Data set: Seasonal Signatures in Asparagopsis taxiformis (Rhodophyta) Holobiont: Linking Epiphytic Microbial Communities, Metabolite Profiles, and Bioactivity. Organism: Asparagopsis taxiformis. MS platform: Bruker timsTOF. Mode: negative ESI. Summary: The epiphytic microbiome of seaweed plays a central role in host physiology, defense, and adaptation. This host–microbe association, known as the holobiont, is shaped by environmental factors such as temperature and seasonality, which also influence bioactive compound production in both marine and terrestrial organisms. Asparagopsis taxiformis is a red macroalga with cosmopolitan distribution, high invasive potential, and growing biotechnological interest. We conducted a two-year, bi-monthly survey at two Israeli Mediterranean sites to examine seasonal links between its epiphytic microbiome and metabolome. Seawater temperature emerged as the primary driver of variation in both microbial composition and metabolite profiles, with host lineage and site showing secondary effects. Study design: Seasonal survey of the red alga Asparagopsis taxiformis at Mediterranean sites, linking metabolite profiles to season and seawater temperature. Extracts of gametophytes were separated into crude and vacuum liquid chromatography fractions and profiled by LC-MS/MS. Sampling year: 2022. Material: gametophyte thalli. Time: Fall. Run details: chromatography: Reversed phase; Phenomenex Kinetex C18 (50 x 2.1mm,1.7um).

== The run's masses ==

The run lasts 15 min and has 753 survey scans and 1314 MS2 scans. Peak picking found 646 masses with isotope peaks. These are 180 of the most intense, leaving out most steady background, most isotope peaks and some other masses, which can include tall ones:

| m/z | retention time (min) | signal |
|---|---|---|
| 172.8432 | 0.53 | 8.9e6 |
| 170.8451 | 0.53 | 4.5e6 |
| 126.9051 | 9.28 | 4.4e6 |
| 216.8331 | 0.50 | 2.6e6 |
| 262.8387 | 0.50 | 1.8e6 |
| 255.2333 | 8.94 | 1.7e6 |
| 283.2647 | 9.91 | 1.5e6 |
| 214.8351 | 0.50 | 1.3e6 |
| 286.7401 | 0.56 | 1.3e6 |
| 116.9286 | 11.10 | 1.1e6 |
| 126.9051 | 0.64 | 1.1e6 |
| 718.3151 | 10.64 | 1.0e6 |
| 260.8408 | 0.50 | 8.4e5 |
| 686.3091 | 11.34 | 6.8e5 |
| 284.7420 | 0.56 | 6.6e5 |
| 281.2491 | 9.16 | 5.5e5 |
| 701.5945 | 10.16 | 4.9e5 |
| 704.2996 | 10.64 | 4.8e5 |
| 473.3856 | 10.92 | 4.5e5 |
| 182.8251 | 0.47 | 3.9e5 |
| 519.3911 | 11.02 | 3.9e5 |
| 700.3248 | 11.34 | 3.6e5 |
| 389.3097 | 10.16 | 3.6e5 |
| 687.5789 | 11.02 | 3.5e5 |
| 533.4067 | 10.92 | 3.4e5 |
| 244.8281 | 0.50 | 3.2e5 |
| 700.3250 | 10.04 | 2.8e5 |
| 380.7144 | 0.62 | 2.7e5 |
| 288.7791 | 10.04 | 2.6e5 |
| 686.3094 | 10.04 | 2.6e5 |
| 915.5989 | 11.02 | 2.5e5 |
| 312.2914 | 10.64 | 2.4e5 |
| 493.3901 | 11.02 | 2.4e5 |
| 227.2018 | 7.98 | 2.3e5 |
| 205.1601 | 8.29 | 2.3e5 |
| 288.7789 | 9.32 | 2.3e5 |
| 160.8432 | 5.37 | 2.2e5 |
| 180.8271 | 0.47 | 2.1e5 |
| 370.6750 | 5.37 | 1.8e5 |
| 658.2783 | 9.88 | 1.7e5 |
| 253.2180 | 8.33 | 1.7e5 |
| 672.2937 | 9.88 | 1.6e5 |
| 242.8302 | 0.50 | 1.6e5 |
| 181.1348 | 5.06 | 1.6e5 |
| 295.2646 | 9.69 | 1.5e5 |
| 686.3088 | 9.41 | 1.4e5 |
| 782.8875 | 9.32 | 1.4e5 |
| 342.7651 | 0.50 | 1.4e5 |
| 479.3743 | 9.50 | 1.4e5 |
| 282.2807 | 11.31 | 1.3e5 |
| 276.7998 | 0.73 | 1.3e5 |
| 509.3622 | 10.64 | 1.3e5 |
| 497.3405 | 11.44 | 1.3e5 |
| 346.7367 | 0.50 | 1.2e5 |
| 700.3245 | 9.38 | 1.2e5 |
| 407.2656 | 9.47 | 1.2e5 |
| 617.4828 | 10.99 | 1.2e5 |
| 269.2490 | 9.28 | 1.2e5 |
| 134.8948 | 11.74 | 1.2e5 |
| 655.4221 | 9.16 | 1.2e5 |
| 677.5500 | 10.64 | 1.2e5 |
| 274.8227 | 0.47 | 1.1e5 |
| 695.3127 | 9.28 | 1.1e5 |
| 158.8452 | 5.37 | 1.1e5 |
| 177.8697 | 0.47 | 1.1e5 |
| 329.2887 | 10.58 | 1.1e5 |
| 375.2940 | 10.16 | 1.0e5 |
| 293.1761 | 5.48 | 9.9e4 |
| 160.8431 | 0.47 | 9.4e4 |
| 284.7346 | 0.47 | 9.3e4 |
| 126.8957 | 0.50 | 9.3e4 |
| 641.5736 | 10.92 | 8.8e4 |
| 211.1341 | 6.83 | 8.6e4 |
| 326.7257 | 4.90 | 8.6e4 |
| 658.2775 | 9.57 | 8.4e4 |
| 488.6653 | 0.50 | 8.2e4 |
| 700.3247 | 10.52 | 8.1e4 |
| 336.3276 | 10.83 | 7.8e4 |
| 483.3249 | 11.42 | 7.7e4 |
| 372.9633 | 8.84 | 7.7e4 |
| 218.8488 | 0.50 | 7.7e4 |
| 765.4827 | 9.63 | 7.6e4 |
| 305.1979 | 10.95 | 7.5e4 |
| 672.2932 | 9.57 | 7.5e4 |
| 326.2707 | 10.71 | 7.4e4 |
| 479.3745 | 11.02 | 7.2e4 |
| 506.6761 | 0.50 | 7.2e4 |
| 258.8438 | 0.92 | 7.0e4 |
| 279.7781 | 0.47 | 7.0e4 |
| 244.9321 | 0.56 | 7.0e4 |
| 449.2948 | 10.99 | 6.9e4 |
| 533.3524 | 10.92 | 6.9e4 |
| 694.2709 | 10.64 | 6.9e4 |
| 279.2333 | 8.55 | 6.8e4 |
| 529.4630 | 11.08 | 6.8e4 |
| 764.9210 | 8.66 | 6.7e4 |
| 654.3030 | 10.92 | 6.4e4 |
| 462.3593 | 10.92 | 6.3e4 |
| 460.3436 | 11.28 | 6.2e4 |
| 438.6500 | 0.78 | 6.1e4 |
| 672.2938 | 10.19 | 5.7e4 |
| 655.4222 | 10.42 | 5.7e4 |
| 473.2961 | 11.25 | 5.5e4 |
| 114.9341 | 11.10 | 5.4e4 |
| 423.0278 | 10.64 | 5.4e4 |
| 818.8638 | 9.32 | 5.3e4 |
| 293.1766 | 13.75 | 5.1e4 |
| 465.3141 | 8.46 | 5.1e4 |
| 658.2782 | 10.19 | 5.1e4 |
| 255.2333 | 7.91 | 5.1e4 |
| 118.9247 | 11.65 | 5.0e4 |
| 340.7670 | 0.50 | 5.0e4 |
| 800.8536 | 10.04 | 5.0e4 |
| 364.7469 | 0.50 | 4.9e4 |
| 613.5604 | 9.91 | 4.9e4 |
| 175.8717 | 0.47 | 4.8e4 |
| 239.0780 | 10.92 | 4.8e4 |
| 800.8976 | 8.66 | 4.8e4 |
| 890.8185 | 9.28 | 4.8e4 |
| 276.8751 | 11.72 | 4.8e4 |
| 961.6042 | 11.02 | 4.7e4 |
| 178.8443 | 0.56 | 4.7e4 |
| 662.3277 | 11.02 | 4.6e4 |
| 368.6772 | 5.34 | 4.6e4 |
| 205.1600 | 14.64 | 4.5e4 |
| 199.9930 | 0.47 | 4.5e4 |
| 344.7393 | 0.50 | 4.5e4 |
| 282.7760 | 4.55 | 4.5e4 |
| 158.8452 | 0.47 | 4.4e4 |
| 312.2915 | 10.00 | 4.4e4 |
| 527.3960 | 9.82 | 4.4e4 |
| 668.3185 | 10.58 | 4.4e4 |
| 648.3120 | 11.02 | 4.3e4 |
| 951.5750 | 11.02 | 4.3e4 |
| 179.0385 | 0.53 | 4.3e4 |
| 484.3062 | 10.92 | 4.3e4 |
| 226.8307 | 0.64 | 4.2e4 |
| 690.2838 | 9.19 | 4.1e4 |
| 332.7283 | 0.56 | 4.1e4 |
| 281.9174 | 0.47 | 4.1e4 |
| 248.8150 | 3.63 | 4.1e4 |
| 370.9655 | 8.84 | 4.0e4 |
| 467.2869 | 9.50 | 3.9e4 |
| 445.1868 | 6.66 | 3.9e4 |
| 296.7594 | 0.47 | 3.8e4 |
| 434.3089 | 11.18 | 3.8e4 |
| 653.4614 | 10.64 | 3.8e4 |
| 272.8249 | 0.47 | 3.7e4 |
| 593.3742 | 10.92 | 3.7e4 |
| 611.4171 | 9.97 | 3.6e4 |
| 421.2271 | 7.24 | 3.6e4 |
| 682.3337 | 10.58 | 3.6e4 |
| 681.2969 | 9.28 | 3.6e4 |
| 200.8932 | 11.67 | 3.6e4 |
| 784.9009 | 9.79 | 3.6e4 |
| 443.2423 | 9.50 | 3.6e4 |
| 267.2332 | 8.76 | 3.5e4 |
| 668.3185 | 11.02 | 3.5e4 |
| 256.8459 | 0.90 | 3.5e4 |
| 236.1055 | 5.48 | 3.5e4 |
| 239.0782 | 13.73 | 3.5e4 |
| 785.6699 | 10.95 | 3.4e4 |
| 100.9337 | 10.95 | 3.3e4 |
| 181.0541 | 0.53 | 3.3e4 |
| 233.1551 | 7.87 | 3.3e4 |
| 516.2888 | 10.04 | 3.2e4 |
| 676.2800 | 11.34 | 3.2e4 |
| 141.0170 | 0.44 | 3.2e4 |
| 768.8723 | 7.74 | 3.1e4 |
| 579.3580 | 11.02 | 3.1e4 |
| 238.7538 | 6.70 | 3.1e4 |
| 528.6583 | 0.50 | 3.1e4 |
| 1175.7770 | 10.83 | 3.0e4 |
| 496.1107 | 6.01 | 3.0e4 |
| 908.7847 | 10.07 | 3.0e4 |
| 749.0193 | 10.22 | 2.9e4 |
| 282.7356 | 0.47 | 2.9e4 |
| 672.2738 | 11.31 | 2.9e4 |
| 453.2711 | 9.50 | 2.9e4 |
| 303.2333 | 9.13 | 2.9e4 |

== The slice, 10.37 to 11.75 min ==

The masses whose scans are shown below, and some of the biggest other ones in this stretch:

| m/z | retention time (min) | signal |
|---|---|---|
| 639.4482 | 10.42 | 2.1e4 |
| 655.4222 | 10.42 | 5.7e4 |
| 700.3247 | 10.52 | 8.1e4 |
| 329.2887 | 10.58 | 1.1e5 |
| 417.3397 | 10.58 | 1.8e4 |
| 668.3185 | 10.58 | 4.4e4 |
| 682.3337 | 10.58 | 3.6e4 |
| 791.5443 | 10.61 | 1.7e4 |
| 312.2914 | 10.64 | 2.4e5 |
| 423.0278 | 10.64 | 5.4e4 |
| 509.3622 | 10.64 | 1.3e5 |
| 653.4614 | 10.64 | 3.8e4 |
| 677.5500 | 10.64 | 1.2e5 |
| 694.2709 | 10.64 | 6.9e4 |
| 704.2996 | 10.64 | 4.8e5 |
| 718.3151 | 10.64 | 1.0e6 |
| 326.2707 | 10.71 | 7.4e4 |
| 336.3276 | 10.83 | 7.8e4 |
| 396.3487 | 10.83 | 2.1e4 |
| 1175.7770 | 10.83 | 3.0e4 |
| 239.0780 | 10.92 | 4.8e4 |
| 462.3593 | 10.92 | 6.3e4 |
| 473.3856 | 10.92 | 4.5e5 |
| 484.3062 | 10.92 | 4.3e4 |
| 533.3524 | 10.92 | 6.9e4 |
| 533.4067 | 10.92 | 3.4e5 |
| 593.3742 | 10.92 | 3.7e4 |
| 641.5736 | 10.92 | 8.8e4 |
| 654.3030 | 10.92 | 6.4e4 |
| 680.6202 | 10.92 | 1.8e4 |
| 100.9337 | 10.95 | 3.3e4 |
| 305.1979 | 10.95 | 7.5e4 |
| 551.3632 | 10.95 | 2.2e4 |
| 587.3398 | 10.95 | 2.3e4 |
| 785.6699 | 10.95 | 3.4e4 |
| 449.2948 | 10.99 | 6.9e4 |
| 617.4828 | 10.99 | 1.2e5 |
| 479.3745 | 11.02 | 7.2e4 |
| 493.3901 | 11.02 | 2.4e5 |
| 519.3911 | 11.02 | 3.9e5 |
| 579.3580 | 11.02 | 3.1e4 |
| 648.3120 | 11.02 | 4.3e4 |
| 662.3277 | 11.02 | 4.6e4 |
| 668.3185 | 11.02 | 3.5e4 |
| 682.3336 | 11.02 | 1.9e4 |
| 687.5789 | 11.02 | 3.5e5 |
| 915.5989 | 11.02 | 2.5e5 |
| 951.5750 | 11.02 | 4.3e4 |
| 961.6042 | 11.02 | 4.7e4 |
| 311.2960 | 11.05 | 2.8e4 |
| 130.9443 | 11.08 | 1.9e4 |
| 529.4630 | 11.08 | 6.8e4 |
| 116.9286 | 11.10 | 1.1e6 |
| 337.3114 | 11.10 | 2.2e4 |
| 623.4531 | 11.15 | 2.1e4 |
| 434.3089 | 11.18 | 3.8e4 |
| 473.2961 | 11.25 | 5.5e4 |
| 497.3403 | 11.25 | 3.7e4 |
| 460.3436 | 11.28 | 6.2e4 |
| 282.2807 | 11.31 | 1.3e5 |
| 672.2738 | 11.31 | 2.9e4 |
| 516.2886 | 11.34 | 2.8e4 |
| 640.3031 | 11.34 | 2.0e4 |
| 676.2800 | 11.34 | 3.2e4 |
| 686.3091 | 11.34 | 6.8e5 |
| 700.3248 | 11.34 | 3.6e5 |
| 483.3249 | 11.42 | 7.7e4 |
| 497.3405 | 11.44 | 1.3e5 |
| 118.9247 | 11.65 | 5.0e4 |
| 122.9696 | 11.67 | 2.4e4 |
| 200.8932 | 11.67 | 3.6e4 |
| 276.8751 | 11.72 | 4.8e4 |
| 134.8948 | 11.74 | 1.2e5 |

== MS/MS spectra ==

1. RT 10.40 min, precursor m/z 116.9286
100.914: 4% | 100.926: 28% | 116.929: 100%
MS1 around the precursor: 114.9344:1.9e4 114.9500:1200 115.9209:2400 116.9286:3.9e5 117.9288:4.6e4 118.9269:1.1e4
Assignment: Reads as inorganic or metal-containing ion.

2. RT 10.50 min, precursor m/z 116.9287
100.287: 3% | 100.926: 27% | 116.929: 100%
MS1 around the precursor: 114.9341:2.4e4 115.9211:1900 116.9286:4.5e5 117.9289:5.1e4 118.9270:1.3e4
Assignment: Reads as inorganic or metal-containing ion. This scan alone may not settle the call.

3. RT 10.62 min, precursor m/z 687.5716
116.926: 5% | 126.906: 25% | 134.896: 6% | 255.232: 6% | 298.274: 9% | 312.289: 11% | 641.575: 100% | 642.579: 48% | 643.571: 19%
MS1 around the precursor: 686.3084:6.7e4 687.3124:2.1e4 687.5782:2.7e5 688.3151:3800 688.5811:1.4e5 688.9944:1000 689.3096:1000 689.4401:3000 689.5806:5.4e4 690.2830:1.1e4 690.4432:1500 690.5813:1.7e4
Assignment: Reads as inorganic or metal-containing ion.

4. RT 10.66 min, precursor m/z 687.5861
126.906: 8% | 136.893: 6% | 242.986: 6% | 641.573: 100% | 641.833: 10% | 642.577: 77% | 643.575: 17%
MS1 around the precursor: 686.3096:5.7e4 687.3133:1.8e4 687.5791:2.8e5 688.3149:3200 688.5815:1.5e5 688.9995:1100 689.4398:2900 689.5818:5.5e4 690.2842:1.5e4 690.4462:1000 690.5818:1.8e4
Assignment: Reads as inorganic or metal-containing ion.

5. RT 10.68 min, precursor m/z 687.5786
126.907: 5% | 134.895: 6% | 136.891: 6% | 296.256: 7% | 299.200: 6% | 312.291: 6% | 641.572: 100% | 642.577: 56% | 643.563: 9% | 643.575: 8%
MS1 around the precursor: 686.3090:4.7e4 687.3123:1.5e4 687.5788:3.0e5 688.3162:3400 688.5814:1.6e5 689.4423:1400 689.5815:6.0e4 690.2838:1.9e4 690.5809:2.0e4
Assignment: Reads as inorganic or metal-containing ion.

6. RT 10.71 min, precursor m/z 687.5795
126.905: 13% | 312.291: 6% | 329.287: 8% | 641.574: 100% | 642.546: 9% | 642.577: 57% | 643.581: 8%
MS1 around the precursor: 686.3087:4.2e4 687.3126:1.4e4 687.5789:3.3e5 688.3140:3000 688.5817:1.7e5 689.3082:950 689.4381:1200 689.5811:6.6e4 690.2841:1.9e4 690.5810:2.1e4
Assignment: Reads as inorganic or metal-containing ion.

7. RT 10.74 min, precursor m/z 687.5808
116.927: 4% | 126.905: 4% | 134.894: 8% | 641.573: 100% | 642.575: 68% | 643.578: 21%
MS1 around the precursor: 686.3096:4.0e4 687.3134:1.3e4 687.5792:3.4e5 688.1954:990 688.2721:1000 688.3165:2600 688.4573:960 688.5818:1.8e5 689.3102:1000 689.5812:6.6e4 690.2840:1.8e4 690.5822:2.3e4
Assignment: Reads as inorganic or metal-containing ion.

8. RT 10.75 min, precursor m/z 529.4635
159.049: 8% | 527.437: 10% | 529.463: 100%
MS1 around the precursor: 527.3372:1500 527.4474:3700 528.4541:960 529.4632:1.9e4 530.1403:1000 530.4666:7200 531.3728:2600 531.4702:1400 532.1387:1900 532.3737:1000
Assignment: The ion is C35H61O3-. This scan alone may not settle the call.

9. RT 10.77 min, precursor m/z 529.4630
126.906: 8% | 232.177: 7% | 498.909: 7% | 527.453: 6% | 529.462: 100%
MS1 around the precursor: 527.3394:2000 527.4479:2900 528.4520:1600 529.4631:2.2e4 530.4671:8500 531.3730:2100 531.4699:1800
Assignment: Best ion formula, uncertain: C35H61O3-.

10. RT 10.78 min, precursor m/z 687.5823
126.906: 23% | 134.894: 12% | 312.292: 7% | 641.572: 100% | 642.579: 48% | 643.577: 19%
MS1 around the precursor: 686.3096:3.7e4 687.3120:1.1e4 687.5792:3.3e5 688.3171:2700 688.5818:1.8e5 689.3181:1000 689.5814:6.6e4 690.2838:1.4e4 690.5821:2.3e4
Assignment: Reads as inorganic or metal-containing ion.

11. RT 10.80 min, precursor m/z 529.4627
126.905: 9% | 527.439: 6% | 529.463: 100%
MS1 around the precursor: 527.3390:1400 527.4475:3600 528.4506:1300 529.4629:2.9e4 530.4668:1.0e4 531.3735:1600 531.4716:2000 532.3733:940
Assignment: Best ion formula, uncertain: C35H61O3-. This scan alone may not settle the call.

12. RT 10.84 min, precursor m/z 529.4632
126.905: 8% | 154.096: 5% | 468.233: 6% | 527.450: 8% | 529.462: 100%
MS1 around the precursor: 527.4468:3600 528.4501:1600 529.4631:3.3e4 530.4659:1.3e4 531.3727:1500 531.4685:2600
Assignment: Best ion formula, uncertain: C35H61O3-.

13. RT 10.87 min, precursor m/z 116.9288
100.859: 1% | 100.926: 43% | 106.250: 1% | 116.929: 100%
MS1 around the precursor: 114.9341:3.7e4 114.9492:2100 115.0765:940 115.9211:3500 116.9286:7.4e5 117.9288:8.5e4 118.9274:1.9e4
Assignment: Reads as inorganic or metal-containing ion. This scan alone may not settle the call.

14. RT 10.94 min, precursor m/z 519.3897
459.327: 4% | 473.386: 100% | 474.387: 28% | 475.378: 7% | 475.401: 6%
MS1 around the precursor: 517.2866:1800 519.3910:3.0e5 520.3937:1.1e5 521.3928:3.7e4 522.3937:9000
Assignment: Best ion formula, uncertain: C28H55O8-.
Peak assignments:
  m/z 473.386 C27H53O6- (CH2O2 lost)
  m/z 475.401 C27H55O6- (CO2 lost)

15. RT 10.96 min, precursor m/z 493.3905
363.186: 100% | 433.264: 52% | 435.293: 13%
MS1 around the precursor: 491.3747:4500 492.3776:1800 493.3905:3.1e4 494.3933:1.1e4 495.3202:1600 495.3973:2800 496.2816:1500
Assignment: Best ion formula, uncertain: C30H53O5-. This ion alone may not settle the call. Some main peaks are unassigned, so the spectrum may be mixed.

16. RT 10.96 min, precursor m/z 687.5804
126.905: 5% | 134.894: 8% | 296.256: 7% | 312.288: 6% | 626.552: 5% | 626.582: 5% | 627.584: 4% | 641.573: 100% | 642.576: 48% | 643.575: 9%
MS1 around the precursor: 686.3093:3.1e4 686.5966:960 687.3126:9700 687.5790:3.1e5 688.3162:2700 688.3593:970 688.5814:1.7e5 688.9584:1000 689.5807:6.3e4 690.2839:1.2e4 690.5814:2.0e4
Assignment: Reads as inorganic or metal-containing ion.

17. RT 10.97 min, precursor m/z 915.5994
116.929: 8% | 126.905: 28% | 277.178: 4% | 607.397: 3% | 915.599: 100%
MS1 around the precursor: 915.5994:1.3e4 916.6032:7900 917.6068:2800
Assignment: Best ion formula, uncertain: C56H83O10-. This scan alone may not settle the call.

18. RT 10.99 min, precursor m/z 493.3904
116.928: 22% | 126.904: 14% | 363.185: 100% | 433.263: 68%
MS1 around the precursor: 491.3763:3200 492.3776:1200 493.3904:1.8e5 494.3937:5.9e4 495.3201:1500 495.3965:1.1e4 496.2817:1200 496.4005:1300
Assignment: Best ion formula, uncertain: C30H53O5-. This ion alone may not settle the call. Some main peaks are unassigned, so the spectrum may be mixed.

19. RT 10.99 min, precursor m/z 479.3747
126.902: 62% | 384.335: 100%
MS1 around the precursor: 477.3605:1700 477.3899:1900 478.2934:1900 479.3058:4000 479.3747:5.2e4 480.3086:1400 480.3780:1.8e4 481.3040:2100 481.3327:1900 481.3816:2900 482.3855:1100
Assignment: Best ion formula, uncertain: C29H51O5-. This scan alone may not settle the call. Some main peaks are unassigned, so the spectrum may be mixed.

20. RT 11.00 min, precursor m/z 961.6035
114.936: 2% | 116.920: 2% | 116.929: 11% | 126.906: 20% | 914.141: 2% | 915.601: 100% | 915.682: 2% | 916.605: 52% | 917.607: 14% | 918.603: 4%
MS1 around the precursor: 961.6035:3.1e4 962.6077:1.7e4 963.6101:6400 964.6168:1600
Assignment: Appears at about the same time as scan 17, and together they fit one molecule, C56H84O10, as [M-H]- there and [M+HCOO]- here. So this ion is probably C57H85O12-.
Peak assignments:
  m/z 915.601 C56H83O10- (CH2O2 lost)
  m/z 916.605 C56H84O10-•

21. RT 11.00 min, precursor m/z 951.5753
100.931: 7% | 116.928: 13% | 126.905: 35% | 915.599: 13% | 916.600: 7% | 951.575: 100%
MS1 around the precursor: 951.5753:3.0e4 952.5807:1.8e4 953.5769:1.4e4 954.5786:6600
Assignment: Elutes with scan 17, and the two masses fit one molecule, C56H84O10, as [M-H]- there and [M+Cl]- here. The ion is then C56H84ClO10-.

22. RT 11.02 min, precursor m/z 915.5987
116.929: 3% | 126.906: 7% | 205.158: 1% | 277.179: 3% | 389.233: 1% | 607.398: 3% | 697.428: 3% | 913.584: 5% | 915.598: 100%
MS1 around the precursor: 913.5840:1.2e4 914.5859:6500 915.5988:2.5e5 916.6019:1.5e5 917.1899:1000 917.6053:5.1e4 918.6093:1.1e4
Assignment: Best ion formula, uncertain: C56H83O10-. This scan alone may not settle the call.

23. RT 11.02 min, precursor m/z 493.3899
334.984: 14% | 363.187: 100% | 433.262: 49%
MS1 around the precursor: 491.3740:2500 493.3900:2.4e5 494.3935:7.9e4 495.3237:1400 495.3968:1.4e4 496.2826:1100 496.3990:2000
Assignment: Best ion formula, uncertain: C30H53O5-. Some main peaks are unassigned, so the spectrum may be mixed.

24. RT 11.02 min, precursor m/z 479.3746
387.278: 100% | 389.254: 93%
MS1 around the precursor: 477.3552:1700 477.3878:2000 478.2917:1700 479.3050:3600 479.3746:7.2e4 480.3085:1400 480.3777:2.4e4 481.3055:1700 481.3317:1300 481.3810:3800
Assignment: Best ion formula, uncertain: C29H51O5-. This scan alone may not settle the call. Some main peaks are unassigned, so the spectrum may be mixed.

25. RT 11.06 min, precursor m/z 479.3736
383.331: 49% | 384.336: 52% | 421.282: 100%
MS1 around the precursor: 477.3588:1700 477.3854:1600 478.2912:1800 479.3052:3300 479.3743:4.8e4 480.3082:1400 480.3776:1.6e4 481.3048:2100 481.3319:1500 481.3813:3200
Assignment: Best ion formula, uncertain: C29H51O5-. This scan alone may not settle the call.

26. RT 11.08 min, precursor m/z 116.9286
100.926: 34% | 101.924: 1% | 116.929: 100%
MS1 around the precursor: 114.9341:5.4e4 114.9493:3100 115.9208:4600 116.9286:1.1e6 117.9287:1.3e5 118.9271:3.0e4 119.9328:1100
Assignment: Reads as inorganic or metal-containing ion.

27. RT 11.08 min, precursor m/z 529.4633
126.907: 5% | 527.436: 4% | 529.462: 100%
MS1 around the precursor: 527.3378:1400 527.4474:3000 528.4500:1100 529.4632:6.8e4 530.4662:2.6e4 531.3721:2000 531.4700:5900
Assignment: Best ion formula, uncertain: C35H61O3-. This scan alone may not settle the call.

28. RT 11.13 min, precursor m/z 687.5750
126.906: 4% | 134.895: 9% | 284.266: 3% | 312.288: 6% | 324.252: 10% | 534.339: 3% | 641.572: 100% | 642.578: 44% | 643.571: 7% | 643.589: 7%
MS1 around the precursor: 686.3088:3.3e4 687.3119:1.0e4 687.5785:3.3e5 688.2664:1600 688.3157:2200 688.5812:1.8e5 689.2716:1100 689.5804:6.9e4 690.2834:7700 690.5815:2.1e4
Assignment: Reads as inorganic or metal-containing ion.

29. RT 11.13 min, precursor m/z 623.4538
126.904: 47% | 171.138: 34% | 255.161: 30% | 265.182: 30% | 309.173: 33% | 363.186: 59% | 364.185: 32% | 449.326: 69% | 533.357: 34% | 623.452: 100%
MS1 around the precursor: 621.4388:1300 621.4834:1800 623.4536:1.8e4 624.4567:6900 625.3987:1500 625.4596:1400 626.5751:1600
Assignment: Best ion formula, uncertain: C36H63O8-.

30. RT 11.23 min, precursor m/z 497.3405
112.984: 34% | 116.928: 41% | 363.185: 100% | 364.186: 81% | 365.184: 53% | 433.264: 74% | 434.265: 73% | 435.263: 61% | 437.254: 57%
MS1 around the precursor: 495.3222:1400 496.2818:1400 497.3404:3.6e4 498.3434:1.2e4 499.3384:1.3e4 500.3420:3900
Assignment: Best ion formula, uncertain: C29H50ClO4-. This ion alone may not settle the call. Some main peaks are unassigned, so the spectrum may be mixed.

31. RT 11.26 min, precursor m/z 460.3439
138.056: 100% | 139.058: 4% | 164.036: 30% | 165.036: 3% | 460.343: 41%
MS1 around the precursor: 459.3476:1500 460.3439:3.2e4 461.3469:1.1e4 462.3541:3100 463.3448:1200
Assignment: Best ion formula, uncertain: C28H46NO4-.
Peak assignments:
  m/z 138.056 C7H8NO2-
  m/z 164.036 C8H6NO3-
  m/z 460.343 C28H46NO4- (precursor)
Chance of each structure for C28H47NO4 [M-H]-:
  0.45 CC(=CCOC(=O)CCC1=C(C)C(O)=NC1=O)CCCC(C)CCCC(C)CCCC(C)C
  0.55 other

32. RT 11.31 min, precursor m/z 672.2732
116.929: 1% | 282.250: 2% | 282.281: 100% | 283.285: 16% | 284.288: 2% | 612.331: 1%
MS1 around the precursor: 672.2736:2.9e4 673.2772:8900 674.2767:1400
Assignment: Candidate ion formulas, none certain: C27H46NO18- 0.44.

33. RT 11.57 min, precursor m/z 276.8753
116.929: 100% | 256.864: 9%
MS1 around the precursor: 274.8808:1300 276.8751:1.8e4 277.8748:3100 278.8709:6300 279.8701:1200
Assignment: Reads as inorganic or metal-containing ion. This scan alone may not settle the call.

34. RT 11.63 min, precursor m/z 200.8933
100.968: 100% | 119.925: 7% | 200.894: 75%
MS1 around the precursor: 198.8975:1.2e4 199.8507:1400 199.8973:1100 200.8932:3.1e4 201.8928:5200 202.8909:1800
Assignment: Reads as inorganic or metal-containing ion. This scan alone may not settle the call.

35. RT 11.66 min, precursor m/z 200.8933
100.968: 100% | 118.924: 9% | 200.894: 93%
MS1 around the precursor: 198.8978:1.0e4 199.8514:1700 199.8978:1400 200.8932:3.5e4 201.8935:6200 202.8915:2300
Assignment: Reads as inorganic or metal-containing ion. This scan alone may not settle the call.

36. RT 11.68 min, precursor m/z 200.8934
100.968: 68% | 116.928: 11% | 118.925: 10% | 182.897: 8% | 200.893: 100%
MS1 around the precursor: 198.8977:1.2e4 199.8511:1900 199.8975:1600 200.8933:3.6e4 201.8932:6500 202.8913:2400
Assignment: Reads as inorganic or metal-containing ion. This scan alone may not settle the call.

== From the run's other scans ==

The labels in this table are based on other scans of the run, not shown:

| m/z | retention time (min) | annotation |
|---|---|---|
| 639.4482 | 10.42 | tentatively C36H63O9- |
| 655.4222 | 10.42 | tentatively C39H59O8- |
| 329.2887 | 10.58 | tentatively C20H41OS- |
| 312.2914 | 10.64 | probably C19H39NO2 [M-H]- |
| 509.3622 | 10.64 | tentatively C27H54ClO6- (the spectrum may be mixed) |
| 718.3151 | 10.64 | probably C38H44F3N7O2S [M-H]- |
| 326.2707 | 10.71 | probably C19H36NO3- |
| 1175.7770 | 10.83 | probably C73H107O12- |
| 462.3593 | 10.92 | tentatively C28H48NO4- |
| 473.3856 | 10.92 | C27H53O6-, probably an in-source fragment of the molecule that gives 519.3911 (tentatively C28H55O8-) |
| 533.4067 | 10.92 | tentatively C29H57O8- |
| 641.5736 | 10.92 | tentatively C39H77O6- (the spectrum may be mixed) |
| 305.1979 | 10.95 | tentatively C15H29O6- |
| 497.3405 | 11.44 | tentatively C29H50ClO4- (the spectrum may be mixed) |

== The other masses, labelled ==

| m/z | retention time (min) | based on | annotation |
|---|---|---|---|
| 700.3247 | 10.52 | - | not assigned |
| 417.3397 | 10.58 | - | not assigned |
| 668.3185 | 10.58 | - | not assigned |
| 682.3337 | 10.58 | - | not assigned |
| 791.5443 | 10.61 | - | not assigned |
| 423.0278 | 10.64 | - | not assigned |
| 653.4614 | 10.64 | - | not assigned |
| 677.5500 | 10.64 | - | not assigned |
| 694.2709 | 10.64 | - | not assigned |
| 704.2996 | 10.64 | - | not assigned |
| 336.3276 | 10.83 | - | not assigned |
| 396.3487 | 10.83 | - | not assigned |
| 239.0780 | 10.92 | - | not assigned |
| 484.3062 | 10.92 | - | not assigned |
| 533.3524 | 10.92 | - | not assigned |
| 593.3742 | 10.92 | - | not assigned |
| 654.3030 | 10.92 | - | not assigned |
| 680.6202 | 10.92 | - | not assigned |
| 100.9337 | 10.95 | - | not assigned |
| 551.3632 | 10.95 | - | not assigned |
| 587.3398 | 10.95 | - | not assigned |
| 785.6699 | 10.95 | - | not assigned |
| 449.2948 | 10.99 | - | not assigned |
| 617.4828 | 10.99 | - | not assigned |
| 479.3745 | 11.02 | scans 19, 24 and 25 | tentatively C29H51O5- (the spectrum may be mixed) |
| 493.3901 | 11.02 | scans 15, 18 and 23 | tentatively C30H53O5- (the spectrum may be mixed) |
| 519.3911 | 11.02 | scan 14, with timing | probably [M+HCOO]- of the molecule that gives 533.4067 (tentatively C27H54O6) |
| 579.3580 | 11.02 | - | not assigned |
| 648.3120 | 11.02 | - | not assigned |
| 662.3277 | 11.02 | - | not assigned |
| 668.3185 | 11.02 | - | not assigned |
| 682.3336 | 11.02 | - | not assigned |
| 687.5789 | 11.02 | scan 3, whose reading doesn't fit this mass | not assigned |
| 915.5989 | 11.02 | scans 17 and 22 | tentatively C56H83O10-, which with 961.6042 and 951.5750 fits [M-H]- of C56H84O10 |
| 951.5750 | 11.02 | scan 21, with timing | probably [M+Cl]- of the molecule that gives 915.5989 (tentatively C56H84O10) |
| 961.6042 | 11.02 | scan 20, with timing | probably [M+HCOO]- of the molecule that gives 915.5989 (tentatively C56H84O10) |
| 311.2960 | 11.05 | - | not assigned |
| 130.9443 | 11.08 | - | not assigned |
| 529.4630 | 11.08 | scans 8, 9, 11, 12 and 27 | probably C35H61O3- |
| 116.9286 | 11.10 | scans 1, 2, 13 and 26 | probably an inorganic or metal-containing ion |
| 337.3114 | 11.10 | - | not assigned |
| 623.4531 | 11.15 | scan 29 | tentatively C36H63O8- |
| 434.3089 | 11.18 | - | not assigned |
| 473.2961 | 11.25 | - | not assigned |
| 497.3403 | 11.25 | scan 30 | tentatively C29H50ClO4- (the spectrum may be mixed) |
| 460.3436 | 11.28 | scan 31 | tentatively C28H46NO4- |
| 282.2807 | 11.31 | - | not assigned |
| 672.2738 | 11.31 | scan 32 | not assigned |
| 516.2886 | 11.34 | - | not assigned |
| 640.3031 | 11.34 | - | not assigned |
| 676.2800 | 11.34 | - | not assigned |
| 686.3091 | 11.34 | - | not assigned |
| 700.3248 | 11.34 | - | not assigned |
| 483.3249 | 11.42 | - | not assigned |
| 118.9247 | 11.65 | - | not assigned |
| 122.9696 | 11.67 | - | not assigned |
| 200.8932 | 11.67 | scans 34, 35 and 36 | probably an inorganic or metal-containing ion |
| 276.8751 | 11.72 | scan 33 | probably an inorganic or metal-containing ion |
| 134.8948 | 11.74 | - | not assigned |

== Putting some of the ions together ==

- At 10.92 min, 2 masses probably come from one molecule, C27H54O6: 533.4067 [M+CH3COO]- and 519.3911 [M+HCOO]-.
- At 11.02 min, 3 masses probably come from one molecule, C56H84O10: 915.5989 [M-H]-, 961.6042 [M+HCOO]- and 951.5750 [M+Cl]-.